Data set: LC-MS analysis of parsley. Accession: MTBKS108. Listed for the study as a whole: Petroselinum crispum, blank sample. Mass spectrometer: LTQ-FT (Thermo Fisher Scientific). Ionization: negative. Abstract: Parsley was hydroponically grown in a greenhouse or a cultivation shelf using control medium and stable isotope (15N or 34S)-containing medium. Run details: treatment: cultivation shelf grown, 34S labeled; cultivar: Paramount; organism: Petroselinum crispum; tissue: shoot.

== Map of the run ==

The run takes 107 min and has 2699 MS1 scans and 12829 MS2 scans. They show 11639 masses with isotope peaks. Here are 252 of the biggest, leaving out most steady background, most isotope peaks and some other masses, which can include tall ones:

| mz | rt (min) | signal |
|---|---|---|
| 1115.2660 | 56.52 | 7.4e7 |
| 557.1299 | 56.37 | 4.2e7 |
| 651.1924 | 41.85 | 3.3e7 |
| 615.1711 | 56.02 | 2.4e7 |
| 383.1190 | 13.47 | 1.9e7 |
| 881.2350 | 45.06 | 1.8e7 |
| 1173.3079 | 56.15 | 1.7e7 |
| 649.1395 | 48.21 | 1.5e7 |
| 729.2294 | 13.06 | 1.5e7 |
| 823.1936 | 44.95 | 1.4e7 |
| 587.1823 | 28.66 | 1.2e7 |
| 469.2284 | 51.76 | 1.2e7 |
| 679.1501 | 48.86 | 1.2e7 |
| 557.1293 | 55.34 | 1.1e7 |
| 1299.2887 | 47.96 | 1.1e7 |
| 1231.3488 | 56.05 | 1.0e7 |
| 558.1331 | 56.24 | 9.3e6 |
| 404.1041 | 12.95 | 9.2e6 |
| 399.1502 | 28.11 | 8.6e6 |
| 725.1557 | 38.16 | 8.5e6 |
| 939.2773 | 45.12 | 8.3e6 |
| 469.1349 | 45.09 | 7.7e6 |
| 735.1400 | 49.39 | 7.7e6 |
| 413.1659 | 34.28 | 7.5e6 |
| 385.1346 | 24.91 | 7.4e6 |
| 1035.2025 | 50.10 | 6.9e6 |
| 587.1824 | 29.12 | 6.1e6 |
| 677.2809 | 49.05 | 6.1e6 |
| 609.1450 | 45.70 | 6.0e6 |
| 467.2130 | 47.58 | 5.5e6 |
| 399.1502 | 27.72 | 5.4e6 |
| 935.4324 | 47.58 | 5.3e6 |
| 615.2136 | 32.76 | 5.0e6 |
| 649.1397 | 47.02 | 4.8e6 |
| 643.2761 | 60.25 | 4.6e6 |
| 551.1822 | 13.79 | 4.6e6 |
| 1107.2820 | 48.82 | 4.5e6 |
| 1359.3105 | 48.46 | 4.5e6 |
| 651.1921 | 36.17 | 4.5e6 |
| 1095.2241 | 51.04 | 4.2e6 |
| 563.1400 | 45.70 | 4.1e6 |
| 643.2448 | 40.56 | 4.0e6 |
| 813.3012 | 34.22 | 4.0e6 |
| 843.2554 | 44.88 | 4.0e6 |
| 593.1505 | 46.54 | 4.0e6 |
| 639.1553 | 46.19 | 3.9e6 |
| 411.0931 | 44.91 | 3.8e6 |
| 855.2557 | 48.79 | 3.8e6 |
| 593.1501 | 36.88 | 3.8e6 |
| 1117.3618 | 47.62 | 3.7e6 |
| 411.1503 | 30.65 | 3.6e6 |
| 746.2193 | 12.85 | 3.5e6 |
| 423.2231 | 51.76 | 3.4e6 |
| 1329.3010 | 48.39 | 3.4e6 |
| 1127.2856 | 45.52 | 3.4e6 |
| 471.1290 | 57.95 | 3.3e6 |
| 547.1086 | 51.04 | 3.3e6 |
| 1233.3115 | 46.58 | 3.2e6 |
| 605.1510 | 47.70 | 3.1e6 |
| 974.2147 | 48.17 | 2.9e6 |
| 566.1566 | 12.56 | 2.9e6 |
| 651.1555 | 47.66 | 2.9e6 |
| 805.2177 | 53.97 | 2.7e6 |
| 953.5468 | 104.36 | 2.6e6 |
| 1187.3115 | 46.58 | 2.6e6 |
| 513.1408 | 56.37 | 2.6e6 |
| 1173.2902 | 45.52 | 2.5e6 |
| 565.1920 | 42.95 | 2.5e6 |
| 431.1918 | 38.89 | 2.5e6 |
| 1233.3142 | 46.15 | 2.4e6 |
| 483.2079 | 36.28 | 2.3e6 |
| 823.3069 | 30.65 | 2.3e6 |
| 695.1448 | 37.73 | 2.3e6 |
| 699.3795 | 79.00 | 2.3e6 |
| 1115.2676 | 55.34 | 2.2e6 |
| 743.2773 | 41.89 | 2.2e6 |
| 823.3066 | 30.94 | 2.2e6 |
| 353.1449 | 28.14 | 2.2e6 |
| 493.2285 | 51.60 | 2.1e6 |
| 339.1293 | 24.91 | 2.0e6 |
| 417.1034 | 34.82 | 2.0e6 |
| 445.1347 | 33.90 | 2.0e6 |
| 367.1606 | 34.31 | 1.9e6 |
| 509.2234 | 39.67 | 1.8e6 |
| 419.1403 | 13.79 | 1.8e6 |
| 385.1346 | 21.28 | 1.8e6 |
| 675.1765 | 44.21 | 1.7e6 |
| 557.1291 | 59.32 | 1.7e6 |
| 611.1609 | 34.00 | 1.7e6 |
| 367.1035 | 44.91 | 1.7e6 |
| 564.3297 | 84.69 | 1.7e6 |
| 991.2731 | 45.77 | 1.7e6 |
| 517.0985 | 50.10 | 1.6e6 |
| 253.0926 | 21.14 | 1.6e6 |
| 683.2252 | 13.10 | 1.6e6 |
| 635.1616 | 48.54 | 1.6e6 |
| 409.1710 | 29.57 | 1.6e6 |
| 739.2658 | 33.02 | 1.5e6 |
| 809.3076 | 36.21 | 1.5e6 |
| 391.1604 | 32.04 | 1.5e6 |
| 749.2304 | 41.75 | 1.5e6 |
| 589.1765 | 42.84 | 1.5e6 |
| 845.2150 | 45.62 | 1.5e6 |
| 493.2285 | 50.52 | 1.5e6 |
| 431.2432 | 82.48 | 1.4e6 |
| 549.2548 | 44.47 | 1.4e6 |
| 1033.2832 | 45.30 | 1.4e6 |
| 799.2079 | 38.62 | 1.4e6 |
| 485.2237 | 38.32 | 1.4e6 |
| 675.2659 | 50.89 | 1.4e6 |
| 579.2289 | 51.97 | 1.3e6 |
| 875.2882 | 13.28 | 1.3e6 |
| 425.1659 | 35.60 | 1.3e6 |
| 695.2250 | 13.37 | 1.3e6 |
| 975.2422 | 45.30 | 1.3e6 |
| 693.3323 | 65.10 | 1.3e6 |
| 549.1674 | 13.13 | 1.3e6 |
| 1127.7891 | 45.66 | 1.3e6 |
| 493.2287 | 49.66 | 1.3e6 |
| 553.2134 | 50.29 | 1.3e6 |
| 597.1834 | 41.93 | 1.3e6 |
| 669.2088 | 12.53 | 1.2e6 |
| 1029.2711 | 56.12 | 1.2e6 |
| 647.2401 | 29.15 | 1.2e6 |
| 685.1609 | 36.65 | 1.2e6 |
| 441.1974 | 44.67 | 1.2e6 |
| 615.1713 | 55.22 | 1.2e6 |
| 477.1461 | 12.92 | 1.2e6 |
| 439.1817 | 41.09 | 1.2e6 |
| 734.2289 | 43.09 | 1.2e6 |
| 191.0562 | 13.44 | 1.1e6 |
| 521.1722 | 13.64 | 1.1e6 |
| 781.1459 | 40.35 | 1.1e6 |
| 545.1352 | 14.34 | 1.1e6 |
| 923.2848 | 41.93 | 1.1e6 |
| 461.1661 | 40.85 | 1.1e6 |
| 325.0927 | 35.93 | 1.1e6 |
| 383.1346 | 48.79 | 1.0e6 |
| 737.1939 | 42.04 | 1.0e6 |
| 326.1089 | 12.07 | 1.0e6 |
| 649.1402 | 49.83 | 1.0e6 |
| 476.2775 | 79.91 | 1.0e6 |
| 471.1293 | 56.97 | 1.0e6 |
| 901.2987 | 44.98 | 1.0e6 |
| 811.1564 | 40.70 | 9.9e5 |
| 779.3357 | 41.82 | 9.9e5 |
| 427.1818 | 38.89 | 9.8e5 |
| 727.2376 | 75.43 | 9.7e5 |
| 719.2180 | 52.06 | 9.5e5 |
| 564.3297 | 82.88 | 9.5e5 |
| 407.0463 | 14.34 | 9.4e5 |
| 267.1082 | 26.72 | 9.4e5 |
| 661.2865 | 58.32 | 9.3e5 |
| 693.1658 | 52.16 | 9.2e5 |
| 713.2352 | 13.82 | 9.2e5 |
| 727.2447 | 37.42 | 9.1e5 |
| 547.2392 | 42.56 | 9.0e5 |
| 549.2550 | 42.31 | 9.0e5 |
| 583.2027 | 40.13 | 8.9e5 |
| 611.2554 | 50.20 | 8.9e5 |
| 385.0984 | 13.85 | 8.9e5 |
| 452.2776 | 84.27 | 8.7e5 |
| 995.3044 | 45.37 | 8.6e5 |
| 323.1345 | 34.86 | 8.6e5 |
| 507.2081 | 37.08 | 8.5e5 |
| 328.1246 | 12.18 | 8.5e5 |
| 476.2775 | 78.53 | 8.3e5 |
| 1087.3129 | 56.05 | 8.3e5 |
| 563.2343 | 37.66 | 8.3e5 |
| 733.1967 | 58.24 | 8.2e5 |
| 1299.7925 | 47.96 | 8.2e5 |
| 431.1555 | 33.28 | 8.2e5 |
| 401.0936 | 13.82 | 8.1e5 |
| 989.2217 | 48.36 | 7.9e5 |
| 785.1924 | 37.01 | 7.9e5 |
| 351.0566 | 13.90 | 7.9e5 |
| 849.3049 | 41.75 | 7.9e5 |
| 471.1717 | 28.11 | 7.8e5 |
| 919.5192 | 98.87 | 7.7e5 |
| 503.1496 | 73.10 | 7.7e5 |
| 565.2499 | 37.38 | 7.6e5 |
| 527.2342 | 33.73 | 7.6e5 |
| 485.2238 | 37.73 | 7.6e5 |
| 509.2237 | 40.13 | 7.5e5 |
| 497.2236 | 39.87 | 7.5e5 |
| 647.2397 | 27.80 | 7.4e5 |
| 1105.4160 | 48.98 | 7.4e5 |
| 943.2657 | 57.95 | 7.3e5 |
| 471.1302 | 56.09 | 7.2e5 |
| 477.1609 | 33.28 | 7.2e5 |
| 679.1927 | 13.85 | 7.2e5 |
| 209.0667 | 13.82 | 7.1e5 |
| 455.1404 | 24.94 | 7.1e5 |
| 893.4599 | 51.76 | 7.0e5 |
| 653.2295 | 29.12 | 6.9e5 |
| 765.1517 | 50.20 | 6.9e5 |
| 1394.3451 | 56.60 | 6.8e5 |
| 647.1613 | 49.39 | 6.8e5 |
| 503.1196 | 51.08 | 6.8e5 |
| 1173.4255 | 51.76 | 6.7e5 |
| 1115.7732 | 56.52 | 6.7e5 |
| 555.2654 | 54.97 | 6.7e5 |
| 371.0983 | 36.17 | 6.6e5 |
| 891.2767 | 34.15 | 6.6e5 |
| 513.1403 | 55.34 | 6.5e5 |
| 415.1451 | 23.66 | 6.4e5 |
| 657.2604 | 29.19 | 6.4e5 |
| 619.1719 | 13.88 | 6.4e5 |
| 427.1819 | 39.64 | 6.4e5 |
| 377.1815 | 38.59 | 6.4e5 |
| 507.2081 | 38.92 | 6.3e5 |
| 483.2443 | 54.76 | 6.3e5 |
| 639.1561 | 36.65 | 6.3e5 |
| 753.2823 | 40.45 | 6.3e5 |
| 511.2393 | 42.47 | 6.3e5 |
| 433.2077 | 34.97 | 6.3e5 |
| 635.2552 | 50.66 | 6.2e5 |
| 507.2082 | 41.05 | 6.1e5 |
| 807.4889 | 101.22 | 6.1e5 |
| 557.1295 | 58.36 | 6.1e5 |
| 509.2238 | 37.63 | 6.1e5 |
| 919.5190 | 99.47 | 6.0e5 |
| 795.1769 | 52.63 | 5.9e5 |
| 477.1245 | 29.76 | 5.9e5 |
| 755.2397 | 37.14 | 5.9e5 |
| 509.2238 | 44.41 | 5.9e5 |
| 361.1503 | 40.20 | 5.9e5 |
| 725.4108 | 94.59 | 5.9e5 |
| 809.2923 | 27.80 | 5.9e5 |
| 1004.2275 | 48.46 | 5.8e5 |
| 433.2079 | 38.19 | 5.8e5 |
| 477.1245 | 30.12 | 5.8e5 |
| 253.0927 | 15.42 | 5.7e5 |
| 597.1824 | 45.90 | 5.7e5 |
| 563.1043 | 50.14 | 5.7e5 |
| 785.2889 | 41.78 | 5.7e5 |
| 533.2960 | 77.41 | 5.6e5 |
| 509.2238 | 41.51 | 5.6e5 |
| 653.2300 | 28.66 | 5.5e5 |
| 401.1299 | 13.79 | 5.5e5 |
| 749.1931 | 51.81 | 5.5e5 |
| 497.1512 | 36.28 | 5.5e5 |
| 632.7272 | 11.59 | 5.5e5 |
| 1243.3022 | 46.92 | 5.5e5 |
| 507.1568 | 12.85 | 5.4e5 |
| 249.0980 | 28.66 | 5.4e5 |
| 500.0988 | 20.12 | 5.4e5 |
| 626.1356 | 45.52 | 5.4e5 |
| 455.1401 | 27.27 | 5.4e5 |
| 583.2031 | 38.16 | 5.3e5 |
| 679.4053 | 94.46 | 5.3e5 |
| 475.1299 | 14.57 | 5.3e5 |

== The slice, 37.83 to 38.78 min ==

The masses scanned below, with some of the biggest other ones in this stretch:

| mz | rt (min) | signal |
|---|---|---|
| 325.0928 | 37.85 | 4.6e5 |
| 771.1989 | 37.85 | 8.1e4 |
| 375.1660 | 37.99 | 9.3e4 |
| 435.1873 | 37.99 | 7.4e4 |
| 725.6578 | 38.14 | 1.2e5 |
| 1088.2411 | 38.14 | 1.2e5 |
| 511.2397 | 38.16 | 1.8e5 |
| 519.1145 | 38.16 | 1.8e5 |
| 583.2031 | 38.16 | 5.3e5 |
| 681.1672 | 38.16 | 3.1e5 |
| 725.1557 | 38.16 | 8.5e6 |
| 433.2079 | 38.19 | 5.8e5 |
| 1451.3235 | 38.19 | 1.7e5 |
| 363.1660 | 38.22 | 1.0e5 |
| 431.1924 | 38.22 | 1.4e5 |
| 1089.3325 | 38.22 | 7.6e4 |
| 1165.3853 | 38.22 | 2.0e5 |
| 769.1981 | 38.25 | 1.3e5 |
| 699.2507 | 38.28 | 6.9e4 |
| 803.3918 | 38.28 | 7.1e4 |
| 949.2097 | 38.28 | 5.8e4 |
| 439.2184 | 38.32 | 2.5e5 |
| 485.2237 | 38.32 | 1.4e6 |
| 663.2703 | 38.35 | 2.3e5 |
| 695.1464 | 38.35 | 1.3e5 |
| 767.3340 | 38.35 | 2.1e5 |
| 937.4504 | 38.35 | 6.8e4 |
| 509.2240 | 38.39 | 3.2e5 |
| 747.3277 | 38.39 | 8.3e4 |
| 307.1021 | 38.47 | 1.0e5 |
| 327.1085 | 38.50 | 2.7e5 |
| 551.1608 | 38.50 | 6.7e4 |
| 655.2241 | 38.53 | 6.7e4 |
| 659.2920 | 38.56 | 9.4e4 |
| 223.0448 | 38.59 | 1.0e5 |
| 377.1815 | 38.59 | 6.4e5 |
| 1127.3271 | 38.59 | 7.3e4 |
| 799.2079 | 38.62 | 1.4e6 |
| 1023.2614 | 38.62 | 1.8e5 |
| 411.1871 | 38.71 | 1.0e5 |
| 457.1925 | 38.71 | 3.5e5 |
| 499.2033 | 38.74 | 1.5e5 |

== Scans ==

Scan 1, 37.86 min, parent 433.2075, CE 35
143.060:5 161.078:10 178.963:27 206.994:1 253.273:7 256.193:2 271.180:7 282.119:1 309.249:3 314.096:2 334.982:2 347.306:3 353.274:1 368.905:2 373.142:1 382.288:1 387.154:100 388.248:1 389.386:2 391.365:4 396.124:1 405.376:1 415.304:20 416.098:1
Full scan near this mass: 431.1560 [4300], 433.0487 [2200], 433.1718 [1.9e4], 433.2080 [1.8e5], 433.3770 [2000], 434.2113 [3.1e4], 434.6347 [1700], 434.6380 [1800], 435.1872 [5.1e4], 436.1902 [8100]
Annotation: Ion formula probably C20H33O10-. This scan alone may not settle the call. Some main peaks are unassigned, so the spectrum may be mixed.

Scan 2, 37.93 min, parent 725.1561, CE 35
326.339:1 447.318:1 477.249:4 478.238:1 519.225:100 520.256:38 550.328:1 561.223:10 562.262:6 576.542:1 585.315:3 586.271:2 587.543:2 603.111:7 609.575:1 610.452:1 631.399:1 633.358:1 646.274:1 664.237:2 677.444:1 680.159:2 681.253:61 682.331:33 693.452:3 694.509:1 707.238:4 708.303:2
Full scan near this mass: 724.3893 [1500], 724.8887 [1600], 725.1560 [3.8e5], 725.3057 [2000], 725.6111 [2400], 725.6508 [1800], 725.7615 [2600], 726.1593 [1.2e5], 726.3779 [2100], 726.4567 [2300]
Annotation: Ion formula probably C29H32F3O18-. This ion alone may not settle the call. Some main peaks are unassigned, so the spectrum may be mixed.

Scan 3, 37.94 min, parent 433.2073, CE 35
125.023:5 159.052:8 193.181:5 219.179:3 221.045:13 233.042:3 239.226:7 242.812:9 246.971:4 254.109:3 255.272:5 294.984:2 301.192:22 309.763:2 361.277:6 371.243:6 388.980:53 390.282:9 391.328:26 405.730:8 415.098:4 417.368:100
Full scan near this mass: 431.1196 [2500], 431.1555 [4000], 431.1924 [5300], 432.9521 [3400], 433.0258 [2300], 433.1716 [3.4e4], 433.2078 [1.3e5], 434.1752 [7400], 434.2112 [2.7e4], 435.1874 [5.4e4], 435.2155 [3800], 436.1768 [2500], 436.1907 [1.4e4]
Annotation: Ion formula probably C20H33O10-. This scan alone may not settle the call. Some main peaks are unassigned, so the spectrum may be mixed.

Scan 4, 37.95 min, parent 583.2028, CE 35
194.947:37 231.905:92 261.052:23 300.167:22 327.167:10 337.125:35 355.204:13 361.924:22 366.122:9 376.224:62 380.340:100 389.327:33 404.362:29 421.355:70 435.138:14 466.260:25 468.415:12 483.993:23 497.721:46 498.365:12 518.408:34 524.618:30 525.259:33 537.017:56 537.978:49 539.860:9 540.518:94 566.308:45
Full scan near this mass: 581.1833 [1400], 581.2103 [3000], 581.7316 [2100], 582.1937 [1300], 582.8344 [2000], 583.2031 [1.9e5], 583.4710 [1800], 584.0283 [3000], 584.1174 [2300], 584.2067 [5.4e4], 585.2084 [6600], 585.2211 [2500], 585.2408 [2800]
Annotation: Ion formula probably C27H35O14-. Some main peaks are unassigned, so the spectrum may be mixed.

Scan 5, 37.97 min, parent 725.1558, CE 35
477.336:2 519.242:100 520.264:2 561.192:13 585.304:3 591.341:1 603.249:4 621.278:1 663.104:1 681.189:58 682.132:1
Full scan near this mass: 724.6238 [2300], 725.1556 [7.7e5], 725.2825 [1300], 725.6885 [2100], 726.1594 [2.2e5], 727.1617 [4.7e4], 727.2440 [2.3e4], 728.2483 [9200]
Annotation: Ion formula probably C29H32F3O18-. This ion alone may not settle the call. Some main peaks are unassigned, so the spectrum may be mixed.

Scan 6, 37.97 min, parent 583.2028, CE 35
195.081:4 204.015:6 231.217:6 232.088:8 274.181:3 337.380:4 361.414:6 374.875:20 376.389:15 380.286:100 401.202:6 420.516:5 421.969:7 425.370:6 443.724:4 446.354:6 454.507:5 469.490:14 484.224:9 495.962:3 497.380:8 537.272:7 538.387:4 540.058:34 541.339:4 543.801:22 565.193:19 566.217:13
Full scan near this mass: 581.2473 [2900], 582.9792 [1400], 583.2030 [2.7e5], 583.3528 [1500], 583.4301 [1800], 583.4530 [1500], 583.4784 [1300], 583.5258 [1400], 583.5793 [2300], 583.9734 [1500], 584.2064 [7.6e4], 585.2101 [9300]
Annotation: Ion formula probably C27H35O14-. Some main peaks are unassigned, so the spectrum may be mixed.

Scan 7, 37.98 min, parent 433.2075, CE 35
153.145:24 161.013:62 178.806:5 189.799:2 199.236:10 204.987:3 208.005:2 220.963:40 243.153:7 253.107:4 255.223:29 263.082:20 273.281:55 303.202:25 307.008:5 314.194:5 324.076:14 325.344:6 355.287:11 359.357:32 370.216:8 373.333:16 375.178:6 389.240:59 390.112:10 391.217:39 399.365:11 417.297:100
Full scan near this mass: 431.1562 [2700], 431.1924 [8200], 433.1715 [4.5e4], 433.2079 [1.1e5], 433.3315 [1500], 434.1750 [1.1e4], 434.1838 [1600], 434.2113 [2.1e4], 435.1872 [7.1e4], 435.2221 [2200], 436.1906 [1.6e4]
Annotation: Ion formula probably C20H33O10-. This scan alone may not settle the call. Some main peaks are unassigned, so the spectrum may be mixed.

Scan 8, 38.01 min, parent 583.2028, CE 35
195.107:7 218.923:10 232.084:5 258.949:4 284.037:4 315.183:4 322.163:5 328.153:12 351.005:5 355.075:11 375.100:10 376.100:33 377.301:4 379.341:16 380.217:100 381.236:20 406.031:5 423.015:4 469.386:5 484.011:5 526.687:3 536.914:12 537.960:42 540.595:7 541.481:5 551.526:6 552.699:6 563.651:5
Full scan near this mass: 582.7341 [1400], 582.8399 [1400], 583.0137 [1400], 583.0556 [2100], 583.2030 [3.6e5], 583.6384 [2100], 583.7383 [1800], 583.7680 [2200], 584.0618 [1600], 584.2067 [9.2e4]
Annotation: Ion formula probably C27H35O14-. This scan alone may not settle the call. Some main peaks are unassigned, so the spectrum may be mixed.

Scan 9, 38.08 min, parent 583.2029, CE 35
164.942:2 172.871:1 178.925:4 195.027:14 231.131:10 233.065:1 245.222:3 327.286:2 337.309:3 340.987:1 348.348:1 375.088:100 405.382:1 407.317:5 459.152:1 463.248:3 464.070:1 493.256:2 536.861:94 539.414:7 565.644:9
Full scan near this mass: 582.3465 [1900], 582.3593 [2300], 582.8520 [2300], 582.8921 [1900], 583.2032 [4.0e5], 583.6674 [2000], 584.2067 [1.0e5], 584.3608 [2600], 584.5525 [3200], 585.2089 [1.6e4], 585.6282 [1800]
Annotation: Ion formula probably C27H35O14-. This scan alone may not settle the call. Some main peaks are unassigned, so the spectrum may be mixed.

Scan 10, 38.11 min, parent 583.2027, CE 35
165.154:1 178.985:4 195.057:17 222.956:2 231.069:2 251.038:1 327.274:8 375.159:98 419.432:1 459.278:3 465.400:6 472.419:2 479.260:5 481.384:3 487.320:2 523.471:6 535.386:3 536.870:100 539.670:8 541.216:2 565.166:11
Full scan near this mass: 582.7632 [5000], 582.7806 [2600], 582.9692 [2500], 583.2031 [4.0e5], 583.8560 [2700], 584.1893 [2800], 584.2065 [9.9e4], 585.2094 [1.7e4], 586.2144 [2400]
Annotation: Ion formula probably C27H35O14-. This scan alone may not settle the call. Some main peaks are unassigned, so the spectrum may be mixed.

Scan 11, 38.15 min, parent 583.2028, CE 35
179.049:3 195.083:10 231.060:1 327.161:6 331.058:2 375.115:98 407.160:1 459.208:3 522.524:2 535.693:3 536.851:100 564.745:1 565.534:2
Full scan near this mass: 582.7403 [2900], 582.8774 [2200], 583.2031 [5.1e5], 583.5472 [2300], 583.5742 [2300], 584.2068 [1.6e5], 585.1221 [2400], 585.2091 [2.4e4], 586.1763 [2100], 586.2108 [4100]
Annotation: Ion formula probably C27H35O14-. This scan alone may not settle the call.

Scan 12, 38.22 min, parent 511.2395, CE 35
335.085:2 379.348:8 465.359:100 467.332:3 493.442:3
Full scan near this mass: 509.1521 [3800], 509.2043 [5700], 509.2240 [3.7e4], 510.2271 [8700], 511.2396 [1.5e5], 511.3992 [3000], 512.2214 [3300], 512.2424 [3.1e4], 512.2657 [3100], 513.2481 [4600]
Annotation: Ion formula probably C22H39O13-. Some main peaks are unassigned, so the spectrum may be mixed.

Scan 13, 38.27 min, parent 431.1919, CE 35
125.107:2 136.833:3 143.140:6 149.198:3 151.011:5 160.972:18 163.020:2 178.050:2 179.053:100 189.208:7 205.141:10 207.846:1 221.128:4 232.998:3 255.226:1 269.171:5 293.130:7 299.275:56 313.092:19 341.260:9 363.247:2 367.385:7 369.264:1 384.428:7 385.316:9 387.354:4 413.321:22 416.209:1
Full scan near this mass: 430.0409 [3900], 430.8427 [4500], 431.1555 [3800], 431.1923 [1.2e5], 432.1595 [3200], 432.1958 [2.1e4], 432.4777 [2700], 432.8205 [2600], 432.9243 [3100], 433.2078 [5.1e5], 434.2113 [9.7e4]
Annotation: Ion formula probably C20H31O10-. Some main peaks are unassigned, so the spectrum may be mixed.

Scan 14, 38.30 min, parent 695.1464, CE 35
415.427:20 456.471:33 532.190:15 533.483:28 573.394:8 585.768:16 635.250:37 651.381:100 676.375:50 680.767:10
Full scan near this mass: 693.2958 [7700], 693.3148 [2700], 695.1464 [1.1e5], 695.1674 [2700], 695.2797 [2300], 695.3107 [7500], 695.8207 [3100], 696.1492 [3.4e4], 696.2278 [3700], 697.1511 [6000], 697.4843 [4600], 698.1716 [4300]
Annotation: Ion formula probably C30H31O19-. This scan alone may not settle the call. Some main peaks are unassigned, so the spectrum may be mixed.

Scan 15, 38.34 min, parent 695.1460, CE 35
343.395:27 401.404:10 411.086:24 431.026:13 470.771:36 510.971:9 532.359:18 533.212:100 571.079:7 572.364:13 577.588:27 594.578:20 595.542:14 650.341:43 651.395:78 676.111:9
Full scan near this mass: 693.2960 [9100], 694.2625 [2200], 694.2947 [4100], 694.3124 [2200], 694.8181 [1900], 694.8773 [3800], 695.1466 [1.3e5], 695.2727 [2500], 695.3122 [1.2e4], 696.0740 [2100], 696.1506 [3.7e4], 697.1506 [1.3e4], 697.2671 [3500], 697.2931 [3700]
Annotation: Ion formula probably C30H31O19-. This scan alone may not settle the call. Some main peaks are unassigned, so the spectrum may be mixed.

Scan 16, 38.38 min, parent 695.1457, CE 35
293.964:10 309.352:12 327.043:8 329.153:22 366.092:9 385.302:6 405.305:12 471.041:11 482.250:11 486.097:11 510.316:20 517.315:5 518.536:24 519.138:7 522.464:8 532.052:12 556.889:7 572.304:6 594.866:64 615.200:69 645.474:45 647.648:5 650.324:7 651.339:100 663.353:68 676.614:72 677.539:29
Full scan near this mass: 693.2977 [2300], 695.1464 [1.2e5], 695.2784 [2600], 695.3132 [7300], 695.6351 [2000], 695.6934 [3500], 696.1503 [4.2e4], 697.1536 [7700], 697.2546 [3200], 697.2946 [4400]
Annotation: Ion formula C30H31O19-; adduct and structure open. This scan alone may not settle the call. Some main peaks are unassigned, so the spectrum may be mixed.

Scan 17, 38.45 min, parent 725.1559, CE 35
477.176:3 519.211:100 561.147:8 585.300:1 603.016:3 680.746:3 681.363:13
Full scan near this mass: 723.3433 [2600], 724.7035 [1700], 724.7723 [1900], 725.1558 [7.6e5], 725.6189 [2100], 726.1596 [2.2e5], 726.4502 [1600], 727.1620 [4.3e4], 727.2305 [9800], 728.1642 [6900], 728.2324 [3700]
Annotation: Ranked ion formulas (unconfirmed): C24H38O23P-, score 0.36; C25H34N4O19P-, score 0.15.

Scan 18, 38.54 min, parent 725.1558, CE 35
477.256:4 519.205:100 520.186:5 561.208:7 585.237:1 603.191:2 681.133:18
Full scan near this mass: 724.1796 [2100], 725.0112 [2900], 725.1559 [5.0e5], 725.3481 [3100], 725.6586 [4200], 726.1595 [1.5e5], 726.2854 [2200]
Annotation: Ion formula probably C31H33O20-. This scan alone may not settle the call.

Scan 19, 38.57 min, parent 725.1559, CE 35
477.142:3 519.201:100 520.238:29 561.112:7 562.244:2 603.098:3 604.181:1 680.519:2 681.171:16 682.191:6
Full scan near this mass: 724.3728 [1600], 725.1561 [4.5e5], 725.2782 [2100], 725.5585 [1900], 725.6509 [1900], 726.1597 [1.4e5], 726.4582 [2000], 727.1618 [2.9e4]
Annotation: Ion formula probably C31H33O20-. This scan alone may not settle the call. (p = 0.80).
Peak assignments: 561.112 = C22H25O17-

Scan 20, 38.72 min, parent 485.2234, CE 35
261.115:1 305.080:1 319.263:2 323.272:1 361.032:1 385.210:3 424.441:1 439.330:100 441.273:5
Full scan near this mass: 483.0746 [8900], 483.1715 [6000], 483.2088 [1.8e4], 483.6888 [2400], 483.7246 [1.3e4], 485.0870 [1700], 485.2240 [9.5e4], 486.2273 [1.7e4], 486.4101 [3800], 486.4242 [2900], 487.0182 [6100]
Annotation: Ion formula probably C20H37O13-. This ion alone may not settle the call. Some main peaks are unassigned, so the spectrum may be mixed.

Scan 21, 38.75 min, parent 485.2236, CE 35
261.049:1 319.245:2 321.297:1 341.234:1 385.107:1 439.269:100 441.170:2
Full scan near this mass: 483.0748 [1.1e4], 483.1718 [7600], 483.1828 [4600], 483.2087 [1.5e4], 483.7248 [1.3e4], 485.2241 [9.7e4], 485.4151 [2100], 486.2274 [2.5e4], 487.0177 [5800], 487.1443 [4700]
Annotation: Ion formula probably C20H37O13-. This ion alone may not settle the call. Some main peaks are unassigned, so the spectrum may be mixed.

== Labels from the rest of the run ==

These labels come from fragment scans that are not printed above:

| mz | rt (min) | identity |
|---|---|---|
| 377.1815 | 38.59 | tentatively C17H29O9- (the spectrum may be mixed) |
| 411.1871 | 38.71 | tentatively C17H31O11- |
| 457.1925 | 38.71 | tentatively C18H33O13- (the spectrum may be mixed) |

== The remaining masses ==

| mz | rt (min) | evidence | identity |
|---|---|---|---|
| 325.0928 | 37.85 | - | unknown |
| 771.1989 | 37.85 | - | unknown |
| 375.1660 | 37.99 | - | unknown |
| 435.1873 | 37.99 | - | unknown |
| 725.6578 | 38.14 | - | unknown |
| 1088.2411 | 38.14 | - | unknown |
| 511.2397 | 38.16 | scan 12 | tentatively C22H39O13- (the spectrum may be mixed) |
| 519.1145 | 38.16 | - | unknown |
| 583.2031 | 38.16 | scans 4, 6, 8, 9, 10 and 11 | tentatively C27H35O14- (the spectrum may be mixed) |
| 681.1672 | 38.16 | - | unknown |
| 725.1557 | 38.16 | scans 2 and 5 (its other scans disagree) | tentatively C29H32F3O18- (the spectrum may be mixed) |
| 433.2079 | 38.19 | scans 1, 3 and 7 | tentatively C20H33O10- (the spectrum may be mixed) |
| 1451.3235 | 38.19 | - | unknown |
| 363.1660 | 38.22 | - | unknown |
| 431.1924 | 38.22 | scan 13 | tentatively C20H31O10- (the spectrum may be mixed) |
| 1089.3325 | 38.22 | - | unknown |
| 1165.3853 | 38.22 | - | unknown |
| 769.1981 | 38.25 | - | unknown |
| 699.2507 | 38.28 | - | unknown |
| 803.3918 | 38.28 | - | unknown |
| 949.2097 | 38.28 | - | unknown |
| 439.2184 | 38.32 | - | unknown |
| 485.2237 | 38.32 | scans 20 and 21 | tentatively C20H37O13- (the spectrum may be mixed) |
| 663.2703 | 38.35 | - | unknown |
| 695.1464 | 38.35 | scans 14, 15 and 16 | tentatively C30H31O19- (the spectrum may be mixed) |
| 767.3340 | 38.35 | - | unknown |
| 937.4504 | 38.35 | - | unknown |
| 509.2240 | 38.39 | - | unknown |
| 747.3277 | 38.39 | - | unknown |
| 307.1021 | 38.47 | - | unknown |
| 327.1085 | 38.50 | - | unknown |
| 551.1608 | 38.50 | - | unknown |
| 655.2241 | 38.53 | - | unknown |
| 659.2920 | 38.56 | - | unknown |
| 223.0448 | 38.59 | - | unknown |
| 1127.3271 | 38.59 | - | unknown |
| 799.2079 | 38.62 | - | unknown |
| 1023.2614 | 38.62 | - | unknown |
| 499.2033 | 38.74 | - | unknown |